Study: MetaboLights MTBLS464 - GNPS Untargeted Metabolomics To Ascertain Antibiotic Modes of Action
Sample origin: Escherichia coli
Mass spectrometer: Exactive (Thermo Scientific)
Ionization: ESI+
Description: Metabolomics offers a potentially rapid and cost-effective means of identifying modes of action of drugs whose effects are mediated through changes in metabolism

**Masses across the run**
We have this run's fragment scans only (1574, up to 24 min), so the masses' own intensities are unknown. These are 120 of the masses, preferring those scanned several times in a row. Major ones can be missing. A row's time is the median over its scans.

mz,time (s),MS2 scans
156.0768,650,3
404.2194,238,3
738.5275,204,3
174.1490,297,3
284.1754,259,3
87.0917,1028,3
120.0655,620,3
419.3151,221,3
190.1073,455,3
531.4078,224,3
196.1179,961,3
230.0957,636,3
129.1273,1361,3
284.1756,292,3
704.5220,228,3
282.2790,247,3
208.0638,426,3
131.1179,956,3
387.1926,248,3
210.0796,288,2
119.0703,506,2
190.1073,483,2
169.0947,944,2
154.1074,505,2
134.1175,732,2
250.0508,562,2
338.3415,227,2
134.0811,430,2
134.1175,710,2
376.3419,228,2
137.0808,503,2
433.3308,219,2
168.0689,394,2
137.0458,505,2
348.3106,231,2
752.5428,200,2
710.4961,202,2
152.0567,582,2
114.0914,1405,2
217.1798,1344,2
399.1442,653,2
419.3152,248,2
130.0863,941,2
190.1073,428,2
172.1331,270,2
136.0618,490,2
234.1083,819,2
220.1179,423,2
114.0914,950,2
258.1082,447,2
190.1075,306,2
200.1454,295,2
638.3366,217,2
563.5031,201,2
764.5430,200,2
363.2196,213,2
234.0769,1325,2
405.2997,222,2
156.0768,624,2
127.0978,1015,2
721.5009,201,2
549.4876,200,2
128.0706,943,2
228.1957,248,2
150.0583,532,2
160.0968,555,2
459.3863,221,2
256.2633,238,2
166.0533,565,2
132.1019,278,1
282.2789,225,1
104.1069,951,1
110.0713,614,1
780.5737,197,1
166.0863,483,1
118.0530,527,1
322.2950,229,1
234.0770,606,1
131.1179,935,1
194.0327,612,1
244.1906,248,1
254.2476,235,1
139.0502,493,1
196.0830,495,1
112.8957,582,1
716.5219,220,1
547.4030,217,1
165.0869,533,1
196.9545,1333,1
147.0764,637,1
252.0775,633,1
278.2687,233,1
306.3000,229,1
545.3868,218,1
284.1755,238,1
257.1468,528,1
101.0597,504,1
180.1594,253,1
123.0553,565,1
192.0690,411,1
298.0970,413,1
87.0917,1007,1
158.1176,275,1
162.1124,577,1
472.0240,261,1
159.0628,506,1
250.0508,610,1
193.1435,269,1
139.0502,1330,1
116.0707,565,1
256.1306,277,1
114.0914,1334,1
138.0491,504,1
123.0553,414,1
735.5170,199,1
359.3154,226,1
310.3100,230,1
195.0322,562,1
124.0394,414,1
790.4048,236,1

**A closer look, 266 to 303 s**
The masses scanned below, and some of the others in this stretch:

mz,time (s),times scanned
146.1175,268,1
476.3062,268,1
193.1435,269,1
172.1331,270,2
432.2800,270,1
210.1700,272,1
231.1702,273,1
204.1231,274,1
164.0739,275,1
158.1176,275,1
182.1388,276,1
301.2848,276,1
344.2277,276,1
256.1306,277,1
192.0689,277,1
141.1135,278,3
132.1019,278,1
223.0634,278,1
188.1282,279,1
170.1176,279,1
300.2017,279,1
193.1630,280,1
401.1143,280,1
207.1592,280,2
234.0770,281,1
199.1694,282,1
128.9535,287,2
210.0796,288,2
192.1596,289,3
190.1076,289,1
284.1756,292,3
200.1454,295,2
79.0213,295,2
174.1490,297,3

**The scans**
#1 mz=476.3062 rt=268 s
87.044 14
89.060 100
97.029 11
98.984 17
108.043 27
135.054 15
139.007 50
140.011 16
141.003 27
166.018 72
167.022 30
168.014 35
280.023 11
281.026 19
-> Fragments: 168.014 C3H6NO7+, 97.029 C5H5O2+, 89.060 C4H9O2+, 87.044 C4H7O2+. Best ion formula, uncertain: C20H46NO11+.

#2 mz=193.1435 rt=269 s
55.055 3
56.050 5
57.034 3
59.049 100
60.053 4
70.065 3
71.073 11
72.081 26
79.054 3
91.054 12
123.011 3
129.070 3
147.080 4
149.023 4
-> Fragments: 91.054 C7H7+, 59.049 C3H7O+. C9H21O4+; most likely C9H20O4 as [M+H]+. No structure assigned. Estimated probability 0.90. Class: Organooxygen compounds.
Candidates for C9H20O4 [M+H]+, with the chance of each:
- 2-[2-(2-hydroxypropoxy)propoxy]propan-1-ol, CC(O)COC(C)COC(C)CO 0.19
- 1-[2-(2-hydroxypropoxy)propoxy]propan-2-ol, CC(O)COCC(C)OCC(C)O 0.10
- 3-[3-(3-hydroxypropoxy)propoxy]propan-1-ol, OCCCOCCCOCCCO 0.07
- something else 0.64

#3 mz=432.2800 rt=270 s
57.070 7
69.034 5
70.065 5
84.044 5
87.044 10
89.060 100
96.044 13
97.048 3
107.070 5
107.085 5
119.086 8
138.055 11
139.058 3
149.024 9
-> Small ions: 138.055 C7H8NO2+, 119.086 C9H11+, 96.044 C5H6NO+, 89.060 C4H9O2+, 87.044 C4H7O2+. Commonly read as 89.060 (polyethylene glycol unit), though other structures fit. No formula scored well. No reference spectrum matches.

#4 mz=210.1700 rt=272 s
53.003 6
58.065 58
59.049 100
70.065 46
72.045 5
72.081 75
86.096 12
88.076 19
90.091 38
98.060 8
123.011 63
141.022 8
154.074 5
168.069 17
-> Appears at about the same time as scan 2, and the two masses fit one molecule, C9H20O4, as [M+H]+ there and [M+NH4]+ here. So this ion is probably C9H24NO4+.

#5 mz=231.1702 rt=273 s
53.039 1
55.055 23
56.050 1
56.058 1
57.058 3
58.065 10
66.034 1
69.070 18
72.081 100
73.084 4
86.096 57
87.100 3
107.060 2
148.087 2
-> Assigned ions: 86.096 C5H12N+, 72.081 C4H10N+, 69.070 C5H9+, 55.055 C4H7+. C11H23N2O3+; most likely C11H22N2O3 as [M+H]+. No structure assigned. Estimated probability 0.97. Class: Carboxylic acids and derivatives.
Candidates for C11H22N2O3 [M+H]+, with the chance of each:
- Valylleucine, CC(C)CC(NC(=O)C(N)C(C)C)C(=O)O 0.13
- ValylIsoleucine, CCC(C)C(NC(=O)C(N)C(C)C)C(=O)O 0.09
- something else 0.78

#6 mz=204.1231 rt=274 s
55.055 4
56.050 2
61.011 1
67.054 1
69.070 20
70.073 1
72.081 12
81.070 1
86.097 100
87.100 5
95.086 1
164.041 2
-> Peaks explained: 86.097 C5H12N+, 69.070 C5H9+. The ion is C9H18NO4+. Estimated probability 0.99. Class: Carboxylic acids and derivatives.

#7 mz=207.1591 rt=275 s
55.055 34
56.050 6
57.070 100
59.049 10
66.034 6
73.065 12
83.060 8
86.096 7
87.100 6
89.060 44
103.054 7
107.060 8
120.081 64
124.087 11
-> Small ions: 124.087 C6H10N3+, 120.081 C8H10N+, 89.060 C4H9O2+, 73.065 C4H9O+, 57.070 C4H9+. Commonly read as 120.081 (phenylalanine immonium), 89.060 (polyethylene glycol unit), though other structures fit. No formula scored well. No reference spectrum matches.

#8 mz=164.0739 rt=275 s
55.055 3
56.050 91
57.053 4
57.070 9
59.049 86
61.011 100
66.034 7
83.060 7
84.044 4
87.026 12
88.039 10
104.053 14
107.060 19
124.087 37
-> Fragments: 104.053 C4H10NS+, 88.039 C3H6NO2+, 87.026 C4H7S+, 61.011 C2H5S+, 59.049 C3H7O+, 56.050 C3H6N+. The ion is C6H14NO2S+. Estimated probability 1.00. Class: Carboxylic acids and derivatives.

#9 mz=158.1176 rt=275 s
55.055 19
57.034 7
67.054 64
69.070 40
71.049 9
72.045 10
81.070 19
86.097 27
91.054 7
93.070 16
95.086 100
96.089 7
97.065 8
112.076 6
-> Fragment formulas: 95.086 C7H11+, 86.097 C5H12N+, 81.070 C6H9+, 69.070 C5H9+, 67.054 C5H7+, 55.055 C4H7+. C8H16NO2+; most likely C8H15NO2 as [M+H]+. No structure assigned. Estimated probability 0.94.

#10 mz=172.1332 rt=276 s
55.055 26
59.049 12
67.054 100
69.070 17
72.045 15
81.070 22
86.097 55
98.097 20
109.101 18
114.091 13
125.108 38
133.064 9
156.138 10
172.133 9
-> Assigned ions: 86.097 C5H12N+, 67.054 C5H7+, 55.055 C4H7+. The ion is C9H18NO2+. Estimated probability 0.94.

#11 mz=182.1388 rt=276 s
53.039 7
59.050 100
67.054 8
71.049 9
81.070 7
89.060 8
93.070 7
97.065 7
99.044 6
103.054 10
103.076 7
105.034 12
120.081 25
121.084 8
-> Assigned ions: 71.049 C4H7O+, 59.050 C3H7O+. Best ion formula, uncertain: C7H20NO4+. Estimated probability 0.66.

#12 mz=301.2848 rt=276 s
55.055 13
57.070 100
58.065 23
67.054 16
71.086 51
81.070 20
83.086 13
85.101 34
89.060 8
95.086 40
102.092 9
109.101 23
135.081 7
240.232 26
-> Assigned product ions: 95.086 C7H11+, 71.086 C5H11+, 57.070 C4H9+. C17H37N2O2+; most likely C17H36N2O2 as [M+H]+. No structure assigned. Estimated probability 0.76.
Candidates for C17H36N2O2 [M+H]+, with the chance of each:
- lauramidopropyl dimethylamine oxide, CCCCCCCCCCCC(=O)NCCC[N+](C)(C)[O-] 0.48
- 1-(dodecanoylamino)-N,N-dimethylpropan-1-amine oxide, CCCCCCCCCCCC(=O)NC(CC)[N+](C)(C)[O-] 0.06
- something else 0.46

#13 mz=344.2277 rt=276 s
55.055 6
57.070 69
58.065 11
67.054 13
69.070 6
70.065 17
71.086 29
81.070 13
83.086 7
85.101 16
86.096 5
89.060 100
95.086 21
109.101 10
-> Best ion formula, uncertain: C14H34NO8+. This spectrum alone may not be enough to confirm it. Estimated probability 0.72.
Candidates for C14H30O8 [M+NH4]+, with the chance of each:
- heptaethylene glycol, OCCOCCOCCOCCOCCOCCOCCO 0.37
- something else 0.63

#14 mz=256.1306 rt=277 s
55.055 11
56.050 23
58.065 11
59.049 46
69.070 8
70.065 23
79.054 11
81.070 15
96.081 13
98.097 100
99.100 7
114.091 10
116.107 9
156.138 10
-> Small ions: 98.097 C6H12N+, 81.070 C6H9+, 70.065 C4H8N+, 59.049 C3H7O+, 56.050 C3H6N+. Commonly read as 70.065 (proline immonium), though other structures fit. No formula scored well. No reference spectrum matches.

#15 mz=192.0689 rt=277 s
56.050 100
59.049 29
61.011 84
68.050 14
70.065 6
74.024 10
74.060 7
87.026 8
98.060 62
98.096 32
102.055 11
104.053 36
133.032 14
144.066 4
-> Putatively N-acetyl-dl-methionine (C7H13NO3S, [M+H]+): CSCCC(NC(C)=O)C(=O)O Stereochemistry is not determined.

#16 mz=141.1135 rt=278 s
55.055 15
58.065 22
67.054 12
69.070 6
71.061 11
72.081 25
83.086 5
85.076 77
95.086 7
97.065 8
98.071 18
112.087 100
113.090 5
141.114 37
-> Assigned ions: 112.087 C5H10N3+, 85.076 C4H9N2+, 72.081 C4H10N+. C6H13N4+; most likely C6H12N4 as [M+H]+. No structure assigned. Estimated probability 0.97.

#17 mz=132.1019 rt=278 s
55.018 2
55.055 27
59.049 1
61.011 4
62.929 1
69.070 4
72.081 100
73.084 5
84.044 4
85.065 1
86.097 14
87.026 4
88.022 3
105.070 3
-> Peaks explained: 86.097 C5H12N+, 72.081 C4H10N+, 69.070 C5H9+, 55.055 C4H7+. C6H14NO2+; most likely C6H13NO2 as [M+H]+. No structure assigned. Estimated probability 0.97. Class: Carboxylic acids and derivatives.
Candidates for C6H13NO2 [M+H]+, with the chance of each:
- Valine methyl ester, COC(=O)C(N)C(C)C 0.46
- beta-Homovaline, CC(C)C(N)CC(=O)O 0.04
- something else 0.50

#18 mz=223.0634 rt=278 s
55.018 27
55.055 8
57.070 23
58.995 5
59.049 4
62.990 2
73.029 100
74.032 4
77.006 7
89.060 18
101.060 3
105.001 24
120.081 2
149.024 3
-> Fragment formulas: 105.001 C3H5O2S+, 73.029 C3H5O2+, 57.070 C4H9+, 55.018 C3H3O+. C8H15O5S+; most likely C8H14O5S as [M+H]+. No structure assigned. Estimated probability 0.80.

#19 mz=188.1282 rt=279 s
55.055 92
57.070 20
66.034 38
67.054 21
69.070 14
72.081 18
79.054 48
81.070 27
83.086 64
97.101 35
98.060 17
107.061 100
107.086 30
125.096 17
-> Assigned ions: 83.086 C6H11+, 55.055 C4H7+. The ion is C9H18NO3+. Estimated probability 0.99.

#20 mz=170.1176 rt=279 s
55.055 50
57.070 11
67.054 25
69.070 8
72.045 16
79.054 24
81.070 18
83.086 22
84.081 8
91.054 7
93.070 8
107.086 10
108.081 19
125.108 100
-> Mass differences fit C3H9NO2 to 79.054. Peaks explained: 108.081 C7H10N+, 83.086 C6H11+, 81.070 C6H9+, 79.054 C6H7+, 67.054 C5H7+, 55.055 C4H7+. Best ion formula, uncertain: C9H16NO2+. Estimated probability 0.63.

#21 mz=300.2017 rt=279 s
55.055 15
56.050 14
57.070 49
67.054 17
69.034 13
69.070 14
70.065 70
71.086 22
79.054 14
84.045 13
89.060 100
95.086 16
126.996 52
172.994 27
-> Best ion formula, uncertain: C12H30NO7+. This spectrum alone may not be enough to confirm it. Estimated probability 0.66.

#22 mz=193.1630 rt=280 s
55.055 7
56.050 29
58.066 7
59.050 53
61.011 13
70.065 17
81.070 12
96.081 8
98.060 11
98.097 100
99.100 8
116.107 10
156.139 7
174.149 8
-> Tentatively Triisopropanolamine, CC(O)CN(CC(C)O)CC(C)O (C9H21NO3, [M+H]+). The selected precursor is its M+1 isotope peak. Estimated probability 0.70.

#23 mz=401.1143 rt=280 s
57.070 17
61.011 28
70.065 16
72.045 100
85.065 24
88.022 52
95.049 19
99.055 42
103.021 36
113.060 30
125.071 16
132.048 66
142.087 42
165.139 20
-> Assigned product ions: 142.087 C7H12NO2+, 132.048 C5H10NOS+, 103.021 C4H7OS+, 99.055 C4H7N2O+, 88.022 C3H6NS+, 72.045 C3H6NO+. Best ion formula, uncertain: C13H26N2O8PS+. Estimated probability 0.56.
Candidates for C13H25N2O8PS [M+H]+, with the chance of each:
- S-acetylphosphopantotheine, CC(=O)SCCNC(=O)CCNC(=O)C(O)C(C)(C)COP(=O)(O)O 0.43
- something else 0.57

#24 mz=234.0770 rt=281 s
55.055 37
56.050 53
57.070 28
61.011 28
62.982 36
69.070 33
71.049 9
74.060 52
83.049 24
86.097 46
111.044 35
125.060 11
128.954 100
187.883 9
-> The ion is C7H17NNaO4S+. This ion alone may not settle the call. Estimated probability 0.98.

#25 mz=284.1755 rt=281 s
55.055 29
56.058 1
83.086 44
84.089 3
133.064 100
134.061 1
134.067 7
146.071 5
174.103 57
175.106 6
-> Assigned ions: 174.103 C10H12N3+, 146.071 C8H8N3+, 83.086 C6H11+, 55.055 C4H7+. Tentatively N-(1-prop-2-enylbenzimidazol-2-yl)cyclohexanecarboxamide, C=CCn1c(NC(=O)C2CCCCC2)nc2ccccc21 (C17H21N3O, [M+H]+). Estimated probability 0.56. Class: Benzimidazoles.
Candidates for C17H21N3O [M+H]+, with the chance of each:
- N-(1-prop-2-enylbenzimidazol-2-yl)cyclohexanecarboxamide, C=CCn1c(NC(=O)C2CCCCC2)nc2ccccc21 0.56
- something else 0.44

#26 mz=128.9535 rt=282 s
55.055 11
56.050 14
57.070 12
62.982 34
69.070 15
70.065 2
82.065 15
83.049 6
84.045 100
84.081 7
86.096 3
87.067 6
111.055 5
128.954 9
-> No formula scored well. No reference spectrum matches.

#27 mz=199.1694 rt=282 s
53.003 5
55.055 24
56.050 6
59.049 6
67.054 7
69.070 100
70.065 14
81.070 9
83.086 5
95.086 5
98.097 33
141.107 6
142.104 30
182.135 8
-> Small ions: 81.070 C6H9+, 69.070 C5H9+, 67.054 C5H7+, 59.049 C3H7O+, 55.055 C4H7+. No formula scored well. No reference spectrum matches.

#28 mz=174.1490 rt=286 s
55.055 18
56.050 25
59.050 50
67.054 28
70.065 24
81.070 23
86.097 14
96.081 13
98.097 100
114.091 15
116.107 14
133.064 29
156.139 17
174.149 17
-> Peaks explained: 98.097 C6H12N+, 59.050 C3H7O+. The ion is C9H20NO2+. Estimated probability 1.00.

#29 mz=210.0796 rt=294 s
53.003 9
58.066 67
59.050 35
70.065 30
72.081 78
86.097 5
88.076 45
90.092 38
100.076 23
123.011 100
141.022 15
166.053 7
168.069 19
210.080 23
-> Fragment formulas: 123.011 C3H7O3S+, 72.081 C4H10N+, 58.066 C3H8N+. The ion is C7H16NO4S+. Estimated probability 0.99.
Candidates, with the chance of each:
- CC(=O)[N+](C)(C)CCCS(=O)(=O)O as [M]+ (in silico) 0.13
- 3[N-Morpholino]propane sulfonic acid, O=S(=O)(O)CCCN1CCOCC1 as [M+H]+ 0.06
- something else 0.81

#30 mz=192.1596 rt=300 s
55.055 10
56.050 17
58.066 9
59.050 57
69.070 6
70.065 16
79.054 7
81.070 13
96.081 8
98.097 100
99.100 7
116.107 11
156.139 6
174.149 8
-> Fragments: 98.097 C6H12N+, 70.065 C4H8N+, 59.050 C3H7O+, 56.050 C3H6N+. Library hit: Triisopropanolamine; C9H21NO3; [M+H]+; CC(O)CN(CC(C)O)CC(C)O. Regioisomers cannot be ruled out by MS2.

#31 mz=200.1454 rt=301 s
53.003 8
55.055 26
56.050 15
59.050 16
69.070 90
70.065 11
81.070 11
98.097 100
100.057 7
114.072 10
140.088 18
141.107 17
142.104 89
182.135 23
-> Mass differences fit H2O to 182.135. Small ions: 98.097 C6H12N+, 70.065 C4H8N+, 69.070 C5H9+, 56.050 C3H6N+, 55.055 C4H7+. No formula scored well. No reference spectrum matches.

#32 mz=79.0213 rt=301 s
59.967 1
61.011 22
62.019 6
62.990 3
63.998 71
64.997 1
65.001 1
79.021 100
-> Mass differences fit H2O to 61.011. Likely Dimethyl sulfoxide, C[S+](C)[O-] (C2H6OS, [M+H]+). A better scan would help confirm this. Estimated probability 0.84.
Candidates for C2H6OS [M+H]+, with the chance of each:
- Dimethyl sulfoxide, C[S+](C)[O-] 0.84
- something else 0.16

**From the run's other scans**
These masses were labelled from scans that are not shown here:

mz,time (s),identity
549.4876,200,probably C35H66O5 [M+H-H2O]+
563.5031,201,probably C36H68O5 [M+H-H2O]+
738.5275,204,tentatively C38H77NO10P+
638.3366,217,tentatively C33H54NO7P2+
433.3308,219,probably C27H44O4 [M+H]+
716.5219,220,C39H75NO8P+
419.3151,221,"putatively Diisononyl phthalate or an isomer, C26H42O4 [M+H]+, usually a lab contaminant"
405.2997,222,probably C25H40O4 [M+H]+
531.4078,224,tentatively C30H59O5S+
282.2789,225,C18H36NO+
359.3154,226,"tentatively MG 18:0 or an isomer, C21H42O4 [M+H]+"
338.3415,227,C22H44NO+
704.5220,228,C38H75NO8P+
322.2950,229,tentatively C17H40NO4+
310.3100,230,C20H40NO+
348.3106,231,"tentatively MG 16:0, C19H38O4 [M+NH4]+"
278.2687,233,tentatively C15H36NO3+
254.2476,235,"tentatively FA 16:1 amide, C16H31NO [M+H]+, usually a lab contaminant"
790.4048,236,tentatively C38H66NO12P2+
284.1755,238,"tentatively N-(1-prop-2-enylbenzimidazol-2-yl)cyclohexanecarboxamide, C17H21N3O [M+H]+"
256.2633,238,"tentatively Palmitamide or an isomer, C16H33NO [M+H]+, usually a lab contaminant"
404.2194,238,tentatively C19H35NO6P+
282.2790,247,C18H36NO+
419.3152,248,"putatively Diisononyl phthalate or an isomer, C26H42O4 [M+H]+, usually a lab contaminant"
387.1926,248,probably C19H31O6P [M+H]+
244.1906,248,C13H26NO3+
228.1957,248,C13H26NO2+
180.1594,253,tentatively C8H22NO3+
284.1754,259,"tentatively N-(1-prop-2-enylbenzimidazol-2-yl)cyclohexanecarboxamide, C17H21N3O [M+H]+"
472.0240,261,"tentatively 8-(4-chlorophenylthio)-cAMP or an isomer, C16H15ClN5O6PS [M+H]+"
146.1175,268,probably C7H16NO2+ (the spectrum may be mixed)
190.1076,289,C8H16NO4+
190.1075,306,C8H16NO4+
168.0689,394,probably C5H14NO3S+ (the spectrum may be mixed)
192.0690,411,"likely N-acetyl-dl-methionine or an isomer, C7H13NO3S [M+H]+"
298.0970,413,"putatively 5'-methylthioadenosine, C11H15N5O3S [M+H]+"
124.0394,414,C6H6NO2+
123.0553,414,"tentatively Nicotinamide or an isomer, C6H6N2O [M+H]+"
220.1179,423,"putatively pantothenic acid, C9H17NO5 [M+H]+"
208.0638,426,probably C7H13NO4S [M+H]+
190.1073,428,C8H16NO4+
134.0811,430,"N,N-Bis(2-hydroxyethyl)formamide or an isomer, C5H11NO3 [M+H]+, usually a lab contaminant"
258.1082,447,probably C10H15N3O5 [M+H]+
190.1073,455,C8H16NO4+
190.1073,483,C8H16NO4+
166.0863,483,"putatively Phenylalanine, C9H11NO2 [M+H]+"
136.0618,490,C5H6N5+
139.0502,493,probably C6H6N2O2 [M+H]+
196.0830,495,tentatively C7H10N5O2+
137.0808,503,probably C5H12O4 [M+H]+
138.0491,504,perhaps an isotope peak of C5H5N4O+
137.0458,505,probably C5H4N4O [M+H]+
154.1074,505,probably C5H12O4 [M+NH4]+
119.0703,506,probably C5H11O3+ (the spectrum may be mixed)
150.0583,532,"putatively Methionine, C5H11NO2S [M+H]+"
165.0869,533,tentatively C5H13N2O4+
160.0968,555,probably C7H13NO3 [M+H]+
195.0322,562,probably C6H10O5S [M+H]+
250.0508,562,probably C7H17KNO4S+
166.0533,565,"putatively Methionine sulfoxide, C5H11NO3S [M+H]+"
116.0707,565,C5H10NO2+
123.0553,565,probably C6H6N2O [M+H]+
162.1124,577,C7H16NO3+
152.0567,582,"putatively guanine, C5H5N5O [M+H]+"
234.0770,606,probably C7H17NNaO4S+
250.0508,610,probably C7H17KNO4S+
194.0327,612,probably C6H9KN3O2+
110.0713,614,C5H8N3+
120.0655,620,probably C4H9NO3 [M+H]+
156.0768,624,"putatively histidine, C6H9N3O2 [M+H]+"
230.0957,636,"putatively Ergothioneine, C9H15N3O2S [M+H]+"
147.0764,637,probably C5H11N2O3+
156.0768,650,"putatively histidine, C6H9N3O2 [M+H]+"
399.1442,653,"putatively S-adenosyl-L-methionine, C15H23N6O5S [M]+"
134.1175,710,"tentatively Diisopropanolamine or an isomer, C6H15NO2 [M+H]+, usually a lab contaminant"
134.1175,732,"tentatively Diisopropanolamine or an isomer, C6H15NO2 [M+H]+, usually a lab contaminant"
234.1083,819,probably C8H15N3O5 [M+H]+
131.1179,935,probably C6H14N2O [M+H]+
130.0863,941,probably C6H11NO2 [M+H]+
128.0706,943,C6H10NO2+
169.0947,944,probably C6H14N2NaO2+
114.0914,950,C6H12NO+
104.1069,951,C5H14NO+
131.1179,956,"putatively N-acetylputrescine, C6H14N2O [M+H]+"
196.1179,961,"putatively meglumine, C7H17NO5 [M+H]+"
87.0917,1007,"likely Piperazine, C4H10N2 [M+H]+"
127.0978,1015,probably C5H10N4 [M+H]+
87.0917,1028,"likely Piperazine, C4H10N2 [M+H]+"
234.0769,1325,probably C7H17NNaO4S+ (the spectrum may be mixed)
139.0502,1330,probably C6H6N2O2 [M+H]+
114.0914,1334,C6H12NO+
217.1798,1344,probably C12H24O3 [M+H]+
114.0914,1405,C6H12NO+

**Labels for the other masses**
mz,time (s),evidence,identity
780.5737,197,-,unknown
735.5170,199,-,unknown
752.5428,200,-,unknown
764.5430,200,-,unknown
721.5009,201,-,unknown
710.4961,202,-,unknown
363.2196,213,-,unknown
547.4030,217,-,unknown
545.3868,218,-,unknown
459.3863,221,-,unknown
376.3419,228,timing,probably [M+NH4]+ of the molecule that gives 359.3154 (tentatively MG 18:0 or an isomer)
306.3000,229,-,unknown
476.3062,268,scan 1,tentatively C20H46NO11+
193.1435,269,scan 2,probably C9H20O4 [M+H]+
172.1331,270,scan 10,C9H18NO2+
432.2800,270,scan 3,unknown
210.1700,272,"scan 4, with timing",probably [M+NH4]+ of the molecule that gives 193.1435 (C9H20O4)
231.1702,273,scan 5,probably C11H22N2O3 [M+H]+
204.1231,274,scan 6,C9H18NO4+
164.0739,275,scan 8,C6H14NO2S+
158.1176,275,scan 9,probably C8H15NO2 [M+H]+
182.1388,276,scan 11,tentatively C7H20NO4+
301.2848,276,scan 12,probably C17H36N2O2 [M+H]+
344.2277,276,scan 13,tentatively C14H34NO8+
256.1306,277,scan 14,unknown
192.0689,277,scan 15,"putatively N-acetyl-dl-methionine, C7H13NO3S [M+H]+"
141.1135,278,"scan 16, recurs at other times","probably C6H12N4 [M+H]+ (perhaps background, or a peak's tail)"
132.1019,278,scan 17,probably C6H13NO2 [M+H]+
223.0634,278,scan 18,probably C8H14O5S [M+H]+
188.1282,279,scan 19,C9H18NO3+
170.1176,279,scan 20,tentatively C9H16NO2+
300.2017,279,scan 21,tentatively C12H30NO7+
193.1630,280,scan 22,perhaps an isotope peak of C9H22NO3+
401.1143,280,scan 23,tentatively C13H26N2O8PS+
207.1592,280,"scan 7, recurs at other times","unknown (perhaps background, or a peak's tail)"
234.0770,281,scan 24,probably C7H17NNaO4S+
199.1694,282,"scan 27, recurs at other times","unknown (perhaps background, or a peak's tail)"
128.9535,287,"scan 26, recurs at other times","unknown (perhaps background, or a peak's tail)"
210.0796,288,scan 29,C7H16NO4S+
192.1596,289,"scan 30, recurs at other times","putatively Triisopropanolamine, C9H21NO3 [M+H]+, usually a lab contaminant (perhaps background, or a peak's tail)"
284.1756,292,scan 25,"tentatively N-(1-prop-2-enylbenzimidazol-2-yl)cyclohexanecarboxamide, C17H21N3O [M+H]+"
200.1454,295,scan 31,unknown
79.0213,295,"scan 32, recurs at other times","likely Dimethyl sulfoxide, C2H6OS [M+H]+, usually a lab contaminant (perhaps background, or a peak's tail)"
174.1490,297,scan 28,C9H20NO2+
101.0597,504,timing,probably [M+H-2H2O]+ of the molecule that gives 154.1074 (C5H12O4)
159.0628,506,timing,probably [M+Na]+ of the molecule that gives 137.0808 (C5H12O4)
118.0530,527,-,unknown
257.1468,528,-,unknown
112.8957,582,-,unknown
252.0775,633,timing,probably [M+Na]+ of the molecule that gives 230.0957 (putatively Ergothioneine)
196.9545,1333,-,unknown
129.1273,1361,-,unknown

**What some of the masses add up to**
- At 226 s, 2 masses probably come from one molecule, tentatively MG 18:0 or an isomer (C21H42O4): 359.3154 [M+H]+ and 376.3419 [M+NH4]+.
- At 269 s, 2 masses probably come from one molecule, C9H20O4: 193.1435 [M+H]+ and 210.1700 [M+NH4]+.
- At 503 s, 2 masses probably come from one molecule, C5H12O4: 137.0808 [M+H]+ and 159.0628 [M+Na]+.
- At 505 s, 2 masses probably come from one molecule, C5H12O4: 154.1074 [M+NH4]+ and 101.0597 [M+H-2H2O]+.
- At 636 s, 2 masses probably come from one molecule, putatively Ergothioneine (C9H15N3O2S): 230.0957 [M+H]+ and 252.0775 [M+Na]+.